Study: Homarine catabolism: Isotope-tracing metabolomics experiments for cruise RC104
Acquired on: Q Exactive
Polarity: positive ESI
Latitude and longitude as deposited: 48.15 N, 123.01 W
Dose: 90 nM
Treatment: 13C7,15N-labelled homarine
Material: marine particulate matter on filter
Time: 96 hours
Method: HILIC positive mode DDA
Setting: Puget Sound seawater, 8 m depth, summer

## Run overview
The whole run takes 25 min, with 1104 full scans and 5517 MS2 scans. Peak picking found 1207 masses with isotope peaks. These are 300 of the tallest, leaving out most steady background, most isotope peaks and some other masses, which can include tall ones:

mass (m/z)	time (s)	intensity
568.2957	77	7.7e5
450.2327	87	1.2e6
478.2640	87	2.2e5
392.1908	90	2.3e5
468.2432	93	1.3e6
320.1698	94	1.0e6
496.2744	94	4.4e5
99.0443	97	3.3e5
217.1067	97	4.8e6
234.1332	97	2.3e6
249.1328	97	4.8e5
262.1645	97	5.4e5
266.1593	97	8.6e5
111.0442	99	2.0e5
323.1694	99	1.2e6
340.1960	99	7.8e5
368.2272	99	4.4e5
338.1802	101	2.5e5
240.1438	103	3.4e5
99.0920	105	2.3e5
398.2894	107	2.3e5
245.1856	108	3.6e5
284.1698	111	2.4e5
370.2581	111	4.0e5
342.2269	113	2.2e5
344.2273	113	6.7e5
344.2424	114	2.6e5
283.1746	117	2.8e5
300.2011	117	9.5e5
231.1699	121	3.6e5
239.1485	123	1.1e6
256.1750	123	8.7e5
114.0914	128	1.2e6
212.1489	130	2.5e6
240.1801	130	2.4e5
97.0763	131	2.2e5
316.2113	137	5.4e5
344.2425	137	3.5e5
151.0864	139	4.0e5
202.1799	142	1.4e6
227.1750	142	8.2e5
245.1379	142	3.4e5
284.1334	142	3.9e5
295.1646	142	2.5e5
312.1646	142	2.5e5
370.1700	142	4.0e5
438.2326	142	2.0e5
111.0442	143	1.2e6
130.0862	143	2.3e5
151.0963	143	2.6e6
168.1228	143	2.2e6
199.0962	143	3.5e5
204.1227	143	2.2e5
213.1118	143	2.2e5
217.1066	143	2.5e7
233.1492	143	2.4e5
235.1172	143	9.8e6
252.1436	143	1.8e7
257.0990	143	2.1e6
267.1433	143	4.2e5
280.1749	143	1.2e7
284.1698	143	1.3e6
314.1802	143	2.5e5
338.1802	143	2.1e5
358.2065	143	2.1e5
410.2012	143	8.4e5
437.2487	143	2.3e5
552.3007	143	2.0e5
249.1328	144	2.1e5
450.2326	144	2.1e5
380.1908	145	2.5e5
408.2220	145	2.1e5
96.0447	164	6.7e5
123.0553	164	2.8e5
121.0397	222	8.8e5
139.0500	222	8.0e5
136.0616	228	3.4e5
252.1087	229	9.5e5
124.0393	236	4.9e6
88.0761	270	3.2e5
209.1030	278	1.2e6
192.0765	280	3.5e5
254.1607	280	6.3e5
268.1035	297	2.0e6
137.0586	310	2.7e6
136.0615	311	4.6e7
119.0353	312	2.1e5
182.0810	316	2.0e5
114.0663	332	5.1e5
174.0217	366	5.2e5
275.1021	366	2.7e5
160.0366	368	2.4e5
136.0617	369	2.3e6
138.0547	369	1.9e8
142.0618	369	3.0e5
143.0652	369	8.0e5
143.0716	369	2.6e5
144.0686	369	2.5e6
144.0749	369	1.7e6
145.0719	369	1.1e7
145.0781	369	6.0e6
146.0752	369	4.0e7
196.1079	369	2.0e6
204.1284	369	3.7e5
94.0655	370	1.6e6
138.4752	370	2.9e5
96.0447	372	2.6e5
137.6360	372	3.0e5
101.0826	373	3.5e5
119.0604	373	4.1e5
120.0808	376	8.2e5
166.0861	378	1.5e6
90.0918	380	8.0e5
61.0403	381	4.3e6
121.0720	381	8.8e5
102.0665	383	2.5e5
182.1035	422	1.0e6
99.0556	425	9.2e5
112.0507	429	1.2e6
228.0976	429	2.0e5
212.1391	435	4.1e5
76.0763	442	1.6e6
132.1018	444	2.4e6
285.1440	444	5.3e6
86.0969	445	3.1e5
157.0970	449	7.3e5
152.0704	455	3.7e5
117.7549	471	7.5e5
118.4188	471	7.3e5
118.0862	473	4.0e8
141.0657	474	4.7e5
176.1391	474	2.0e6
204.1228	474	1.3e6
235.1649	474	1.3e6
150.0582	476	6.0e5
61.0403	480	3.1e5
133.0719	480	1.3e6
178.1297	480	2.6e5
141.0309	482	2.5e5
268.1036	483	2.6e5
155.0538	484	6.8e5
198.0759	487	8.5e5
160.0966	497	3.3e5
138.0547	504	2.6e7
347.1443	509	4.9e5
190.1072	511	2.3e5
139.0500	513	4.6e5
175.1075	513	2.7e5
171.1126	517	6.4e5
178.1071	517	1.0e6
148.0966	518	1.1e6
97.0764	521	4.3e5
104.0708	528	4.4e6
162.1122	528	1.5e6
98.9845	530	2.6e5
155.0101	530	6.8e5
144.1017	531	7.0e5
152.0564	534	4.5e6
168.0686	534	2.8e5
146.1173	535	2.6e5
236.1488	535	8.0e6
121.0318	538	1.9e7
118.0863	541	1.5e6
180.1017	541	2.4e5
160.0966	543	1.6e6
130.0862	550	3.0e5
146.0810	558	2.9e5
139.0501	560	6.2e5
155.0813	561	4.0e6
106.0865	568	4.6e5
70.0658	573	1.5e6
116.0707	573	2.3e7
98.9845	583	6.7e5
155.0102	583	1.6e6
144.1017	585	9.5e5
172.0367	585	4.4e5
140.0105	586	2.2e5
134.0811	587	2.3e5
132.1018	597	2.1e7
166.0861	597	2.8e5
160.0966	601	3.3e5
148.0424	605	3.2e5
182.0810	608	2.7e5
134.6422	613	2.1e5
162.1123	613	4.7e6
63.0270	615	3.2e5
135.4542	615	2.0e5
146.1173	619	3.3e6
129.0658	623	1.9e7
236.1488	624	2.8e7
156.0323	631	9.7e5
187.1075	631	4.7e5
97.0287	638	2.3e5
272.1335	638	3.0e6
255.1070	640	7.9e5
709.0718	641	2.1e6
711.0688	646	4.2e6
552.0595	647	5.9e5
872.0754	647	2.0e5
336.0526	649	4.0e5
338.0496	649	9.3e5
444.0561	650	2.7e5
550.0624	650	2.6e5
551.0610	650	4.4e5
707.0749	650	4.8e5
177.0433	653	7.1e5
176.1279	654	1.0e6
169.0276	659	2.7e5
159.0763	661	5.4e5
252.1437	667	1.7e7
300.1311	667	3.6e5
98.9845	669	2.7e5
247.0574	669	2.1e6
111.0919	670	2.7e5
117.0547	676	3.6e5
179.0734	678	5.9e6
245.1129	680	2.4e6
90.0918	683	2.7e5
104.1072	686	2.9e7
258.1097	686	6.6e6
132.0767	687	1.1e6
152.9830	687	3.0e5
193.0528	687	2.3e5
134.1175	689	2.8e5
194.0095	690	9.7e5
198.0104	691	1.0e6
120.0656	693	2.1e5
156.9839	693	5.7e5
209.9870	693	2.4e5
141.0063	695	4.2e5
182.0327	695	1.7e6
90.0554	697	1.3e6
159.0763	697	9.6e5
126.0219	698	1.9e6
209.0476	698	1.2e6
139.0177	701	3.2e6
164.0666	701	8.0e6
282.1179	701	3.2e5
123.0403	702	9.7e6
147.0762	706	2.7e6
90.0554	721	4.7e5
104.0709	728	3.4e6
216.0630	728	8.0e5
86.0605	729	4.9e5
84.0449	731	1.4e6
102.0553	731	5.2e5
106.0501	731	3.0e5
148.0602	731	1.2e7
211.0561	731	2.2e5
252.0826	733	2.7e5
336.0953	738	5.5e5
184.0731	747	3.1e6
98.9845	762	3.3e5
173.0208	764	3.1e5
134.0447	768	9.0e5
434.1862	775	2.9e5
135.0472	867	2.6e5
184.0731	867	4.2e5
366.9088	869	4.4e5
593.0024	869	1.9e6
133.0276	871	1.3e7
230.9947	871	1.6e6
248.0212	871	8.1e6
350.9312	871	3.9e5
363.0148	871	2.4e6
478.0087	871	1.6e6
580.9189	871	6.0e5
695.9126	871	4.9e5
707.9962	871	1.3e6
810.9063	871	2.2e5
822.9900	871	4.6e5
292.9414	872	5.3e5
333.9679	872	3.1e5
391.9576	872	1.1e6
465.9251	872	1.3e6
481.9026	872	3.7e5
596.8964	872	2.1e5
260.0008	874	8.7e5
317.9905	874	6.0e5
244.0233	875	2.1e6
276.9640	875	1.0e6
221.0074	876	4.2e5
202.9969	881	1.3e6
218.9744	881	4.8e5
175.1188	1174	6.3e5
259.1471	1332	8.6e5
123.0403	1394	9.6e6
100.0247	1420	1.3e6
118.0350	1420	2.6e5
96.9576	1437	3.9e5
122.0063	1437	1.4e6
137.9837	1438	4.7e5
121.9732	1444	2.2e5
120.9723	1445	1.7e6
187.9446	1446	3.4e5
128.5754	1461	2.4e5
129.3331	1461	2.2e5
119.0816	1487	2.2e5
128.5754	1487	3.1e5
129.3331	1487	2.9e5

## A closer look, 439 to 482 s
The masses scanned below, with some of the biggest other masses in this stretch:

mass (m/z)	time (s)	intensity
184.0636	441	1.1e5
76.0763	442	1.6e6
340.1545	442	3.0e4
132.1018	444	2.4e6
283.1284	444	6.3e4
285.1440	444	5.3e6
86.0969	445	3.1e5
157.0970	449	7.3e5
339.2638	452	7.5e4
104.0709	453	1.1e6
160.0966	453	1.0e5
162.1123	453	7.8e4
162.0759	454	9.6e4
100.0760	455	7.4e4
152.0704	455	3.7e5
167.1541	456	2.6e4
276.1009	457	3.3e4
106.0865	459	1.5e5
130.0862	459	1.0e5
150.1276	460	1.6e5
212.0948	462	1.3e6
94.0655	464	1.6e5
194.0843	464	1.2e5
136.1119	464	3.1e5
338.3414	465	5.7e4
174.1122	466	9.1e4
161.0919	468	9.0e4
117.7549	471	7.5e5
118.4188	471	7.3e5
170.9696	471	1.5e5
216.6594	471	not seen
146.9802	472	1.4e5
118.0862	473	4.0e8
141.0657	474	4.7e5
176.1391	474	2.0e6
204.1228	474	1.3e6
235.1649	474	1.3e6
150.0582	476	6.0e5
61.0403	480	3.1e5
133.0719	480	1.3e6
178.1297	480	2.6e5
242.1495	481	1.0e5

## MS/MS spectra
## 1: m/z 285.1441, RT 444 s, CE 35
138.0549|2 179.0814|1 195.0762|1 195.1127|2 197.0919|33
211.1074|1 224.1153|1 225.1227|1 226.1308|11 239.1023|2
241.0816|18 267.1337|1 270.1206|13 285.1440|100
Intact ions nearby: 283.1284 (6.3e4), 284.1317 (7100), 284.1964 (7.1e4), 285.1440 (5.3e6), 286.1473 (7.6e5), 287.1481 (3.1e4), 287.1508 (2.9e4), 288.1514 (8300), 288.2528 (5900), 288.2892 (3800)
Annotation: C13H20N2O5, seen as [M+H]+. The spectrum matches Palythene, C(C)=CNC1=C(OC)C(=NCC(=O)O)CC(O)(CO)C1 (MSI level 2). Alternative with the same formula: CCC=NC1=C(OC)C(=NCC(=O)O)CC(O)(CO)C1.
Peak formulas, by exact mass: m/z 285.1440 C13H21N2O5+ (precursor) | m/z 267.1337 C13H19N2O4+ loss of H2O | m/z 241.0816 C10H13N2O5+ loss of C3H8 | m/z 239.1023 C11H15N2O4+ loss of C2H6O | m/z 226.1308 C11H18N2O3+• | m/z 197.0919 C9H13N2O3+ loss of C4H8O2 | m/z 195.1127 C10H15N2O2+ loss of C3H6O3 | m/z 179.0814 C9H11N2O2+ | m/z 138.0549 C7H8NO2+

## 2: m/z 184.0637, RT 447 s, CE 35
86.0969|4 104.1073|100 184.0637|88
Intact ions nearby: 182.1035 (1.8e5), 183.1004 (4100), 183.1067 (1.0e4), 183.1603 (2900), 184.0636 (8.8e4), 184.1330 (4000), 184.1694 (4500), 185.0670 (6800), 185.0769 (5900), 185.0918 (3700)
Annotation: Tentatively choline sulfate, C[N+](C)(C)CCOS(=O)(=O)[O-] (C5H13NO4S, [M+H]+). (p = 0.63).
Chance of each structure for C5H13NO4S [M+H]+: choline sulfate, C[N+](C)(C)CCOS(=O)(=O)[O-], p=0.63 | CCCNCCOS(=O)(=O)O (in silico), p=0.05 | other, p=0.32
Peak formulas, by exact mass: m/z 184.0637 C5H14NO4S+ (precursor) | m/z 104.1073 C5H14NO+ loss of SO3 | m/z 86.0969 C5H12N+ loss of H2O4S

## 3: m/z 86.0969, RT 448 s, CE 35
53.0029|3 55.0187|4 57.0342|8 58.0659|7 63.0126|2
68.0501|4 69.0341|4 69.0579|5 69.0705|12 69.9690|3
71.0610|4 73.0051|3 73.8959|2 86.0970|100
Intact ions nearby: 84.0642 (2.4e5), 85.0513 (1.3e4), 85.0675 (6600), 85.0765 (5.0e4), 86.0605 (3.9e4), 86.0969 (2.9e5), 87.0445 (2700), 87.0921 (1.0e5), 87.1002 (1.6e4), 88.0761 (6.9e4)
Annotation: Likely formula C5H11N ([M+H]+, ion C5H12N+).

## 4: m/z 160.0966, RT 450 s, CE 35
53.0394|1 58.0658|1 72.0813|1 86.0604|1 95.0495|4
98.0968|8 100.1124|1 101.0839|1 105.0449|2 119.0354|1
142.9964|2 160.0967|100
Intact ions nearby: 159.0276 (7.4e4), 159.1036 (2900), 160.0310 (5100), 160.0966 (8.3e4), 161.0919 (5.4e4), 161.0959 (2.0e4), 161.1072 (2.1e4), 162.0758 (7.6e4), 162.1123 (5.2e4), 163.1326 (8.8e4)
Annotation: Likely formula C7H13NO3 ([M+H]+, ion C7H14NO3+). (p = 0.87).
Chance of each structure for C7H13NO3 [M+H]+: Betonicine, C[N+]1(C)CC(O)CC1C(=O)[O-], p=0.18 | 3-hydroxy-1,1-dimethylpyrrolidin-1-ium-2-carboxylate, C[N+]1(C)CCC(O)C1C(=O)[O-], p=0.03 | other, p=0.79
Peak formulas, by exact mass: m/z 160.0967 C7H14NO3+ (precursor) | m/z 98.0968 C6H12N+ loss of CH2O3 | m/z 95.0495 C6H7O+ | m/z 86.0604 C4H8NO+ loss of C3H6O2 | m/z 72.0813 C4H10N+ loss of C3H4O3 | m/z 58.0658 C3H8N+ | m/z 53.0394 C4H5+

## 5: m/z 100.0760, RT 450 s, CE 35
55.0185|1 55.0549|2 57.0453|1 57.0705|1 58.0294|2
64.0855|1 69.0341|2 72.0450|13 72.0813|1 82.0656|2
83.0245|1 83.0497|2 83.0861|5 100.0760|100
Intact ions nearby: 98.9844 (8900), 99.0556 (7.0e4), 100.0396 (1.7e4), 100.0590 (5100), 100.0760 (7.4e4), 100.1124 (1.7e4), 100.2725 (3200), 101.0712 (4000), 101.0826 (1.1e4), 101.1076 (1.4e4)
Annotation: Likely formula C5H9NO ([M+H]+, ion C5H10NO+). (p = 0.87).
Chance of each structure for C5H9NO [M+H]+: Butyl isocyanate, CCCCN=C=O, p=0.16 | 4-ethylazetidin-2-one, CCC1CC(=O)N1, p=0.07 | other, p=0.77
Peak formulas, by exact mass: m/z 100.0760 C5H10NO+ (precursor) | m/z 83.0497 C5H7O+ loss of NH3 | m/z 82.0656 C5H8N+ loss of H2O | m/z 72.0813 C4H10N+ loss of CO | m/z 72.0450 C3H6NO+ loss of C2H4 | m/z 69.0341 C4H5O+ loss of CH5N | m/z 58.0294 C2H4NO+ loss of C3H6 | m/z 57.0705 C4H9+ loss of HNCO | m/z 55.0549 C4H7+ loss of CH3NO | m/z 55.0185 C3H3O+ loss of C2H7N

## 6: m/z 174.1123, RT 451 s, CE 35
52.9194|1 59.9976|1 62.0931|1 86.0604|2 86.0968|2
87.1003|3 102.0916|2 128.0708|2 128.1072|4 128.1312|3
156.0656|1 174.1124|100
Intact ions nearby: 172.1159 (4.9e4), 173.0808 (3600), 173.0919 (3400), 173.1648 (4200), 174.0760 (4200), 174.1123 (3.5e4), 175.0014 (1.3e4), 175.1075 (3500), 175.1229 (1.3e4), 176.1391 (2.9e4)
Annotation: Likely formula C8H15NO3 ([M+H]+, ion C8H16NO3+). (p = 0.85).
Peak formulas, by exact mass: m/z 174.1124 C8H16NO3+ (precursor) | m/z 128.1072 C7H14NO+ loss of CH2O2 | m/z 128.0708 C6H10NO2+ loss of C2H6O | m/z 102.0916 C5H12NO+ loss of C3H4O2 | m/z 86.0968 C5H12N+ loss of C3H4O3 | m/z 86.0604 C4H8NO+ loss of C4H8O2

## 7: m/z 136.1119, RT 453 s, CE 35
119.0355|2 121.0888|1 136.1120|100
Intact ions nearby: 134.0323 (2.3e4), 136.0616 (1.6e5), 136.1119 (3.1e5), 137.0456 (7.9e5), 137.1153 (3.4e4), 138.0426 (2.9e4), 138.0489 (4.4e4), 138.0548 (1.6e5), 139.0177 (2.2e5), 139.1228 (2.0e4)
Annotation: The ion is C9H14N+. A better scan would help confirm this.

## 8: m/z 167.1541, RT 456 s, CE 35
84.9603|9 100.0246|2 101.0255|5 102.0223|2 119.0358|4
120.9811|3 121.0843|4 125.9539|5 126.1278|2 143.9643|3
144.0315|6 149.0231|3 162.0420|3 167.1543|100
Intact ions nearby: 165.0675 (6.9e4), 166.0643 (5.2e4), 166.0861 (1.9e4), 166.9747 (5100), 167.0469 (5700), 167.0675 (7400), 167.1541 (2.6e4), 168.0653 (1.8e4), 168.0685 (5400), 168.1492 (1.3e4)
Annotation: The ion is C10H19N2+. A better scan would help confirm this.

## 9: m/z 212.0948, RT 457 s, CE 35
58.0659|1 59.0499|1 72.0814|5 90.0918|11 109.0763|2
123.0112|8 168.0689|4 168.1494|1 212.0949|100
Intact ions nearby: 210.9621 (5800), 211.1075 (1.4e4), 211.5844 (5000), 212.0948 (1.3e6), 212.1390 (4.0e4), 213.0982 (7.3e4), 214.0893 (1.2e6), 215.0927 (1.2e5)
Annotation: The ion is C7H18NO4S+. (p = 1.00).
Peak formulas, by exact mass: m/z 212.0949 C7H18NO4S+ (precursor) | m/z 168.0689 C5H14NO3S+ loss of C2H4O | m/z 123.0112 C3H7O3S+ loss of C4H11NO | m/z 90.0918 C4H12NO+ | m/z 72.0814 C4H10N+ | m/z 59.0499 C3H7O+ | m/z 58.0659 C3H8N+

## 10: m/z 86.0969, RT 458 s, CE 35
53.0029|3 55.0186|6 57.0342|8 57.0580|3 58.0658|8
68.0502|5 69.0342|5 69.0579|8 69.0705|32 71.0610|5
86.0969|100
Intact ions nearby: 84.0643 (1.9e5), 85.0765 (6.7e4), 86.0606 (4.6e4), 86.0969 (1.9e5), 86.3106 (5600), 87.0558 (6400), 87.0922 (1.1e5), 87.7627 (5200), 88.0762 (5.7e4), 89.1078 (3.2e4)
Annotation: Likely formula C5H11N ([M+H]+, ion C5H12N+). (p = 0.73).
Chance of each structure for C5H11N [M+H]+: Piperidine, C1CCNCC1, p=0.32 | Cyclopentylamine, NC1CCCC1, p=0.04 | other, p=0.64
Peak formulas, by exact mass: m/z 86.0969 C5H12N+ (precursor) | m/z 69.0705 C5H9+ loss of NH3 | m/z 58.0658 C3H8N+ loss of C2H4

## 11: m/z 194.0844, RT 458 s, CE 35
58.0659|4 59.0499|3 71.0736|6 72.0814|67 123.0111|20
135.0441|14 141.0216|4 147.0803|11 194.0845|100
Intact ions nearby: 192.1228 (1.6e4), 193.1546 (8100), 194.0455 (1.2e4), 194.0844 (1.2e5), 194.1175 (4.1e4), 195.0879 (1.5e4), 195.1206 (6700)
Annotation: Tentative composition C7H16NO3S+. (p = 0.77).
Peak formulas, by exact mass: m/z 194.0845 C7H16NO3S+ (precursor) | m/z 123.0111 C3H7O3S+ loss of C4H9N | m/z 72.0814 C4H10N+ | m/z 58.0659 C3H8N+

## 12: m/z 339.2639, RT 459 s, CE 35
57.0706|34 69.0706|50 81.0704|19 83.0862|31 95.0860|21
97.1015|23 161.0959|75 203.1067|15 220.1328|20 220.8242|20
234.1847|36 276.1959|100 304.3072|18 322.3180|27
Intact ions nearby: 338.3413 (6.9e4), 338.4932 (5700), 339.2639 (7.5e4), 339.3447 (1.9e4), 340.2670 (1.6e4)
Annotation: By mass alone: 161.0959 C11H13O+, 97.1015 C7H13+, 95.0860 C7H11+, 83.0862 C6H11+, 81.0704 C6H9+. No confident formula. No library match.

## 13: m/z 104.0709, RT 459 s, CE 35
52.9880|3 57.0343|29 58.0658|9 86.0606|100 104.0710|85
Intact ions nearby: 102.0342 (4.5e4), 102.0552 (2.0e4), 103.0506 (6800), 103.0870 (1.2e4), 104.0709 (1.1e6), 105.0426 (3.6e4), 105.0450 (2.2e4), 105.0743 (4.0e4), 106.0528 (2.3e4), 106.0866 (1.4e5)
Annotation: Likely 3-aminoisobutanoic acid, CC(CN)C(=O)O (C4H9NO2, [M+H]+). (p = 0.80).
Chance of each structure for C4H9NO2 [M+H]+: 3-aminoisobutanoic acid, CC(CN)C(=O)O, p=0.80 | other, p=0.20
Peak formulas, by exact mass: m/z 104.0710 C4H10NO2+ (precursor) | m/z 86.0606 C4H8NO+ loss of H2O | m/z 58.0658 C3H8N+ loss of CH2O2 | m/z 57.0343 C3H5O+ loss of CH5NO

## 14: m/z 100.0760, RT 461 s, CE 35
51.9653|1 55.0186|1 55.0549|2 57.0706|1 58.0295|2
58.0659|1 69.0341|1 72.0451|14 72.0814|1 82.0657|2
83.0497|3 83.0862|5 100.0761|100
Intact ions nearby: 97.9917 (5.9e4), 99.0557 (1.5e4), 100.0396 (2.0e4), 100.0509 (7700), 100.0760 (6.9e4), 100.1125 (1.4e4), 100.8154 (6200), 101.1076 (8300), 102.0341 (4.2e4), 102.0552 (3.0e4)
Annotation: Likely formula C5H9NO ([M+H]+, ion C5H10NO+). (p = 0.88).
Chance of each structure for C5H9NO [M+H]+: Butyl isocyanate, CCCCN=C=O, p=0.17 | 4-ethylazetidin-2-one, CCC1CC(=O)N1, p=0.07 | other, p=0.76
Peak formulas, by exact mass: m/z 100.0761 C5H10NO+ (precursor) | m/z 83.0497 C5H7O+ loss of NH3 | m/z 82.0657 C5H8N+ loss of H2O | m/z 72.0814 C4H10N+ loss of CO | m/z 72.0451 C3H6NO+ loss of C2H4 | m/z 69.0341 C4H5O+ loss of CH5N | m/z 58.0659 C3H8N+ loss of C2H2O | m/z 58.0295 C2H4NO+ loss of C3H6 | m/z 57.0706 C4H9+ loss of HNCO | m/z 55.0549 C4H7+ loss of CH3NO | m/z 55.0186 C3H3O+ loss of C2H7N

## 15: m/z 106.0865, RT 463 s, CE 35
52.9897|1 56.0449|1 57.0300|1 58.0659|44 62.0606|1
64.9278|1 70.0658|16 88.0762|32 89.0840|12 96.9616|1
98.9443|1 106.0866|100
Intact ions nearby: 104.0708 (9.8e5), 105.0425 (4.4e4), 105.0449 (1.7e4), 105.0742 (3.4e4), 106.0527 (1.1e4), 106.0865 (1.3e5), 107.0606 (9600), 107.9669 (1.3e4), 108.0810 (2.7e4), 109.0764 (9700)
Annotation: Likely Diethanolamine, OCCNCCO (C4H11NO2, [M+H]+). (p = 0.78).
Chance of each structure for C4H11NO2 [M+H]+: Diethanolamine, OCCNCCO, p=0.78 | other, p=0.22
Peak formulas, by exact mass: m/z 106.0866 C4H12NO2+ (precursor) | m/z 88.0762 C4H10NO+ loss of H2O | m/z 70.0658 C4H8N+ loss of 2 H2O | m/z 58.0659 C3H8N+ loss of CH4O2

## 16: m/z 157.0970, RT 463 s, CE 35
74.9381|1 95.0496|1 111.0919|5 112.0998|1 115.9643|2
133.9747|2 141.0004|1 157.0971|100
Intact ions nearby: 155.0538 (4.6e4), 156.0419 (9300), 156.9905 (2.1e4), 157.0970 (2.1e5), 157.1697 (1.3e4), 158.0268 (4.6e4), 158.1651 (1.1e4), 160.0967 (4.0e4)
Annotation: Likely formula C7H12N2O2 ([M+H]+, ion C7H13N2O2+). (p = 0.76).
Chance of each structure for C7H12N2O2 [M+H]+: 4-Homoectoine, CC1=NCCCC(C(=O)O)N1, p=0.06 | 2-ethyl-1,4,5,6-tetrahydropyrimidine-6-carboxylic acid, CCC1=NCCC(C(=O)O)N1, p=0.05 | 2-(3,4-dihydro-2H-pyrrol-5-ylamino)propanoic acid, CC(NC1=NCCC1)C(=O)O, p=0.04 | other, p=0.85
Peak formulas, by exact mass: m/z 157.0971 C7H13N2O2+ (precursor) | m/z 111.0919 C6H11N2+ loss of CH2O2 | m/z 95.0496 C6H7O+ loss of CH6N2O

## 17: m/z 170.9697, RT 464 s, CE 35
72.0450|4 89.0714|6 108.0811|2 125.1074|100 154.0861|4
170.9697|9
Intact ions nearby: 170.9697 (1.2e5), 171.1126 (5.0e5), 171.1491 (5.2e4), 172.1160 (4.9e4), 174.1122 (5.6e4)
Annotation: No confident formula. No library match. The spectrum may be mixed.

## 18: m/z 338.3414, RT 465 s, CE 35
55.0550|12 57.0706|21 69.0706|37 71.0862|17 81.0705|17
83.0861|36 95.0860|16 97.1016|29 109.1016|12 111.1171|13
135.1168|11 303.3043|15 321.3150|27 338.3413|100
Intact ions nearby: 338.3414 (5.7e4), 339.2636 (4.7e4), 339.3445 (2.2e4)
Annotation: Likely formula C22H43NO ([M+H]+, ion C22H44NO+). (p = 0.93).
Peak formulas, by exact mass: m/z 338.3413 C22H44NO+ (precursor) | m/z 321.3150 C22H41O+ loss of NH3 | m/z 303.3043 C22H39+ loss of H2O + NH3 | m/z 135.1168 C10H15+ | m/z 111.1171 C8H15+ | m/z 109.1016 C8H13+ | m/z 97.1016 C7H13+ | m/z 95.0860 C7H11+ | m/z 83.0861 C6H11+ | m/z 81.0705 C6H9+ | m/z 71.0862 C5H11+ | m/z 69.0706 C5H9+ | m/z 57.0706 C4H9+ | m/z 55.0550 C4H7+

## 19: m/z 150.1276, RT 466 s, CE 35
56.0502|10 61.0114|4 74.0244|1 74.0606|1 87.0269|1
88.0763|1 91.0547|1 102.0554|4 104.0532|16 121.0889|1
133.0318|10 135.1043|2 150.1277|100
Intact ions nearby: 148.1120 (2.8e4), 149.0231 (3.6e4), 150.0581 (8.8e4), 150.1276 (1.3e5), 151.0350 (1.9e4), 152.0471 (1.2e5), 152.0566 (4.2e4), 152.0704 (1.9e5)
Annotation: Tentative composition C10H16N+.

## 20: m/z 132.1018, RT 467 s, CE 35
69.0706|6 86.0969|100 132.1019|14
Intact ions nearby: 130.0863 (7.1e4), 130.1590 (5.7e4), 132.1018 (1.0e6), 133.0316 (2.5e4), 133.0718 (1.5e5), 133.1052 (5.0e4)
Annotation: [M+H]+ of C6H13NO2; a weak lead is Isoleucine, CCC(C)C(N)C(=O)O or something close to it. (p = 0.53).
Peak formulas, by exact mass: m/z 132.1019 C6H14NO2+ (precursor) | m/z 86.0969 C5H12N+ loss of CH2O2 | m/z 69.0706 C5H9+ loss of CH5NO2

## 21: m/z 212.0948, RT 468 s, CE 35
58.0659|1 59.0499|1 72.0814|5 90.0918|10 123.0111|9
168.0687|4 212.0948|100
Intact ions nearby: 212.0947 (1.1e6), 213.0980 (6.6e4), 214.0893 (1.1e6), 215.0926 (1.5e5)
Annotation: The ion is C7H18NO4S+. (p = 1.00). Likely class: Organic sulfonic acids and derivatives.
Peak formulas, by exact mass: m/z 212.0948 C7H18NO4S+ (precursor) | m/z 168.0687 C5H14NO3S+ loss of C2H4O | m/z 123.0111 C3H7O3S+ loss of C4H11NO | m/z 90.0918 C4H12NO+ | m/z 72.0814 C4H10N+ | m/z 59.0499 C3H7O+ | m/z 58.0659 C3H8N+

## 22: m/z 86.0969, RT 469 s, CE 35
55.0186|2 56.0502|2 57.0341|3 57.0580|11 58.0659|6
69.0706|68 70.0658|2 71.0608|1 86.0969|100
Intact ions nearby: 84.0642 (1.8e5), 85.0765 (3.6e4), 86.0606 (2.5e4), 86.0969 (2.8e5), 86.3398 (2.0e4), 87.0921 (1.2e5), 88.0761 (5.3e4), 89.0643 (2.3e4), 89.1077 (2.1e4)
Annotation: Appears at about the same time as scan 20, whose fragments include this mass, so it may be a piece formed before the scan. From this scan alone: Mass differences fit NH3 to 69.0706. By mass alone: 69.0706 C5H9+. No confident formula. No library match.

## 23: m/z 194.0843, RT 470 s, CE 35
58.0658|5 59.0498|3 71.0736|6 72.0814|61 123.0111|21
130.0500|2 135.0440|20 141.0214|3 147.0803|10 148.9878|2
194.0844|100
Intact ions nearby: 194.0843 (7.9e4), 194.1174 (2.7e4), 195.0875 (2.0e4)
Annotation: By mass alone: 72.0814 C4H10N+. No confident formula. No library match.

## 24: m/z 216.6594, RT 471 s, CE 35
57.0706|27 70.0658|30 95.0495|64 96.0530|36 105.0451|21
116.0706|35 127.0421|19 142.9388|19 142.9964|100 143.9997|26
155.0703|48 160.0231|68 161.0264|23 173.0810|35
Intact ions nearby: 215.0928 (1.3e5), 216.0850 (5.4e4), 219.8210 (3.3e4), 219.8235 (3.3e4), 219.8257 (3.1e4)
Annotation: No confident formula. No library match.

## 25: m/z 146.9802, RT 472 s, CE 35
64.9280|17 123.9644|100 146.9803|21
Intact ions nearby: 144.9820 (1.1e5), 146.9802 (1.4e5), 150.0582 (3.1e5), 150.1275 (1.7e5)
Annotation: Likely inorganic or metal-containing ion. A better scan would help confirm this. (p = 0.78)

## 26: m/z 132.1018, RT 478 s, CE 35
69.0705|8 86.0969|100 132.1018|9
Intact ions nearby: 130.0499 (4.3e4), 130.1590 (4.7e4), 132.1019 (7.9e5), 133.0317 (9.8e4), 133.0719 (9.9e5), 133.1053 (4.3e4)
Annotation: [M+H]+ of C6H13NO2; a weak lead is Isoleucine, CCC(C)C(N)C(=O)O or something close to it. (p = 0.53). Likely class: Carboxylic acids and derivatives.
Peak formulas, by exact mass: m/z 132.1018 C6H14NO2+ (precursor) | m/z 86.0969 C5H12N+ loss of CH2O2 | m/z 69.0705 C5H9+ loss of CH5NO2

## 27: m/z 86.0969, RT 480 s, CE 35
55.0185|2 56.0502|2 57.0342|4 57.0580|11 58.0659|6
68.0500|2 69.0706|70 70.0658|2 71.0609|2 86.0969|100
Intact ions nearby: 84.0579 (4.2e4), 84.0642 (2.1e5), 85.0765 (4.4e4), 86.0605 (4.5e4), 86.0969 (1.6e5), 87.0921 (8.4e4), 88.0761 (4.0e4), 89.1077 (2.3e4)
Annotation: This mass peaks at the same time as that of scan 20, whose fragments include this mass, so it may be a piece broken off in the ion source. Without that clue: Likely formula C5H11N ([M+H]+, ion C5H12N+). (p = 0.83).
Peak formulas, by exact mass: m/z 86.0969 C5H12N+ (precursor) | m/z 69.0706 C5H9+ loss of NH3 | m/z 58.0659 C3H8N+ loss of C2H4

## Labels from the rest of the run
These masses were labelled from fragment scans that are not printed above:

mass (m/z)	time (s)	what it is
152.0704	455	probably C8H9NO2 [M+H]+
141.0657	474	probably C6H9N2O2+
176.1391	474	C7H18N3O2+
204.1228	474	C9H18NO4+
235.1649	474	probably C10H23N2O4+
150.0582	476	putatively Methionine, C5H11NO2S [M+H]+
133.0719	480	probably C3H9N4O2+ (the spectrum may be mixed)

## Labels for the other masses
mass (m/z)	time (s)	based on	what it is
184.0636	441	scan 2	tentatively choline sulfate, C5H13NO4S [M+H]+
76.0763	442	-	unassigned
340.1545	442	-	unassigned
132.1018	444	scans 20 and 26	tentatively Isoleucine or an isomer, C6H13NO2 [M+H]+
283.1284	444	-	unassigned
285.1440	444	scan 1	putatively Palythene or an isomer, C13H20N2O5 [M+H]+
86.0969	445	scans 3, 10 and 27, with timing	C5H12N+, probably an in-source fragment of the molecule that gives 132.1018 (tentatively Isoleucine or an isomer)
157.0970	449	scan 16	probably C7H12N2O2 [M+H]+
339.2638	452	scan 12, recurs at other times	unassigned (perhaps background, or a peak's tail)
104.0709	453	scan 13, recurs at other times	likely 3-aminoisobutanoic acid, C4H9NO2 [M+H]+ (perhaps background, or a peak's tail)
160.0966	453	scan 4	probably C7H13NO3 [M+H]+
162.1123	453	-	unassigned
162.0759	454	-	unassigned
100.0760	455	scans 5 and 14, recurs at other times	probably C5H9NO [M+H]+ (perhaps background, or a peak's tail)
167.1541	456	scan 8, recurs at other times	probably C10H19N2+ (perhaps background, or a peak's tail)
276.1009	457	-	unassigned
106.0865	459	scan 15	likely Diethanolamine, C4H11NO2 [M+H]+, usually a lab contaminant
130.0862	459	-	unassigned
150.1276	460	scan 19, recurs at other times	tentatively C10H16N+ (perhaps background, or a peak's tail)
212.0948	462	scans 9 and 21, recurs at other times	C7H18NO4S+ (perhaps background, or a peak's tail)
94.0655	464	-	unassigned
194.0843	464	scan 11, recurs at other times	tentatively C7H16NO3S+ (perhaps background, or a peak's tail)
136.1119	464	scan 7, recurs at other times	probably C9H14N+ (perhaps background, or a peak's tail)
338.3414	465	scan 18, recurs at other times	probably C22H43NO [M+H]+ (perhaps background, or a peak's tail)
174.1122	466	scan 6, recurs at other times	probably C8H15NO3 [M+H]+ (perhaps background, or a peak's tail)
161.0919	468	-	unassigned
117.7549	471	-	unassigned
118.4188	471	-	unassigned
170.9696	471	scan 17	unassigned
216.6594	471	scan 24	unassigned
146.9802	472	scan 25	probably an inorganic or metal-containing ion
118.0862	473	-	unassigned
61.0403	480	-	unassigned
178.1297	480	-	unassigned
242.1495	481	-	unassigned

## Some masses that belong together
- At 444 s, 2 masses probably come from one molecule, tentatively Isoleucine or an isomer (C6H13NO2): 132.1018 [M+H]+ and 86.0969 fragment.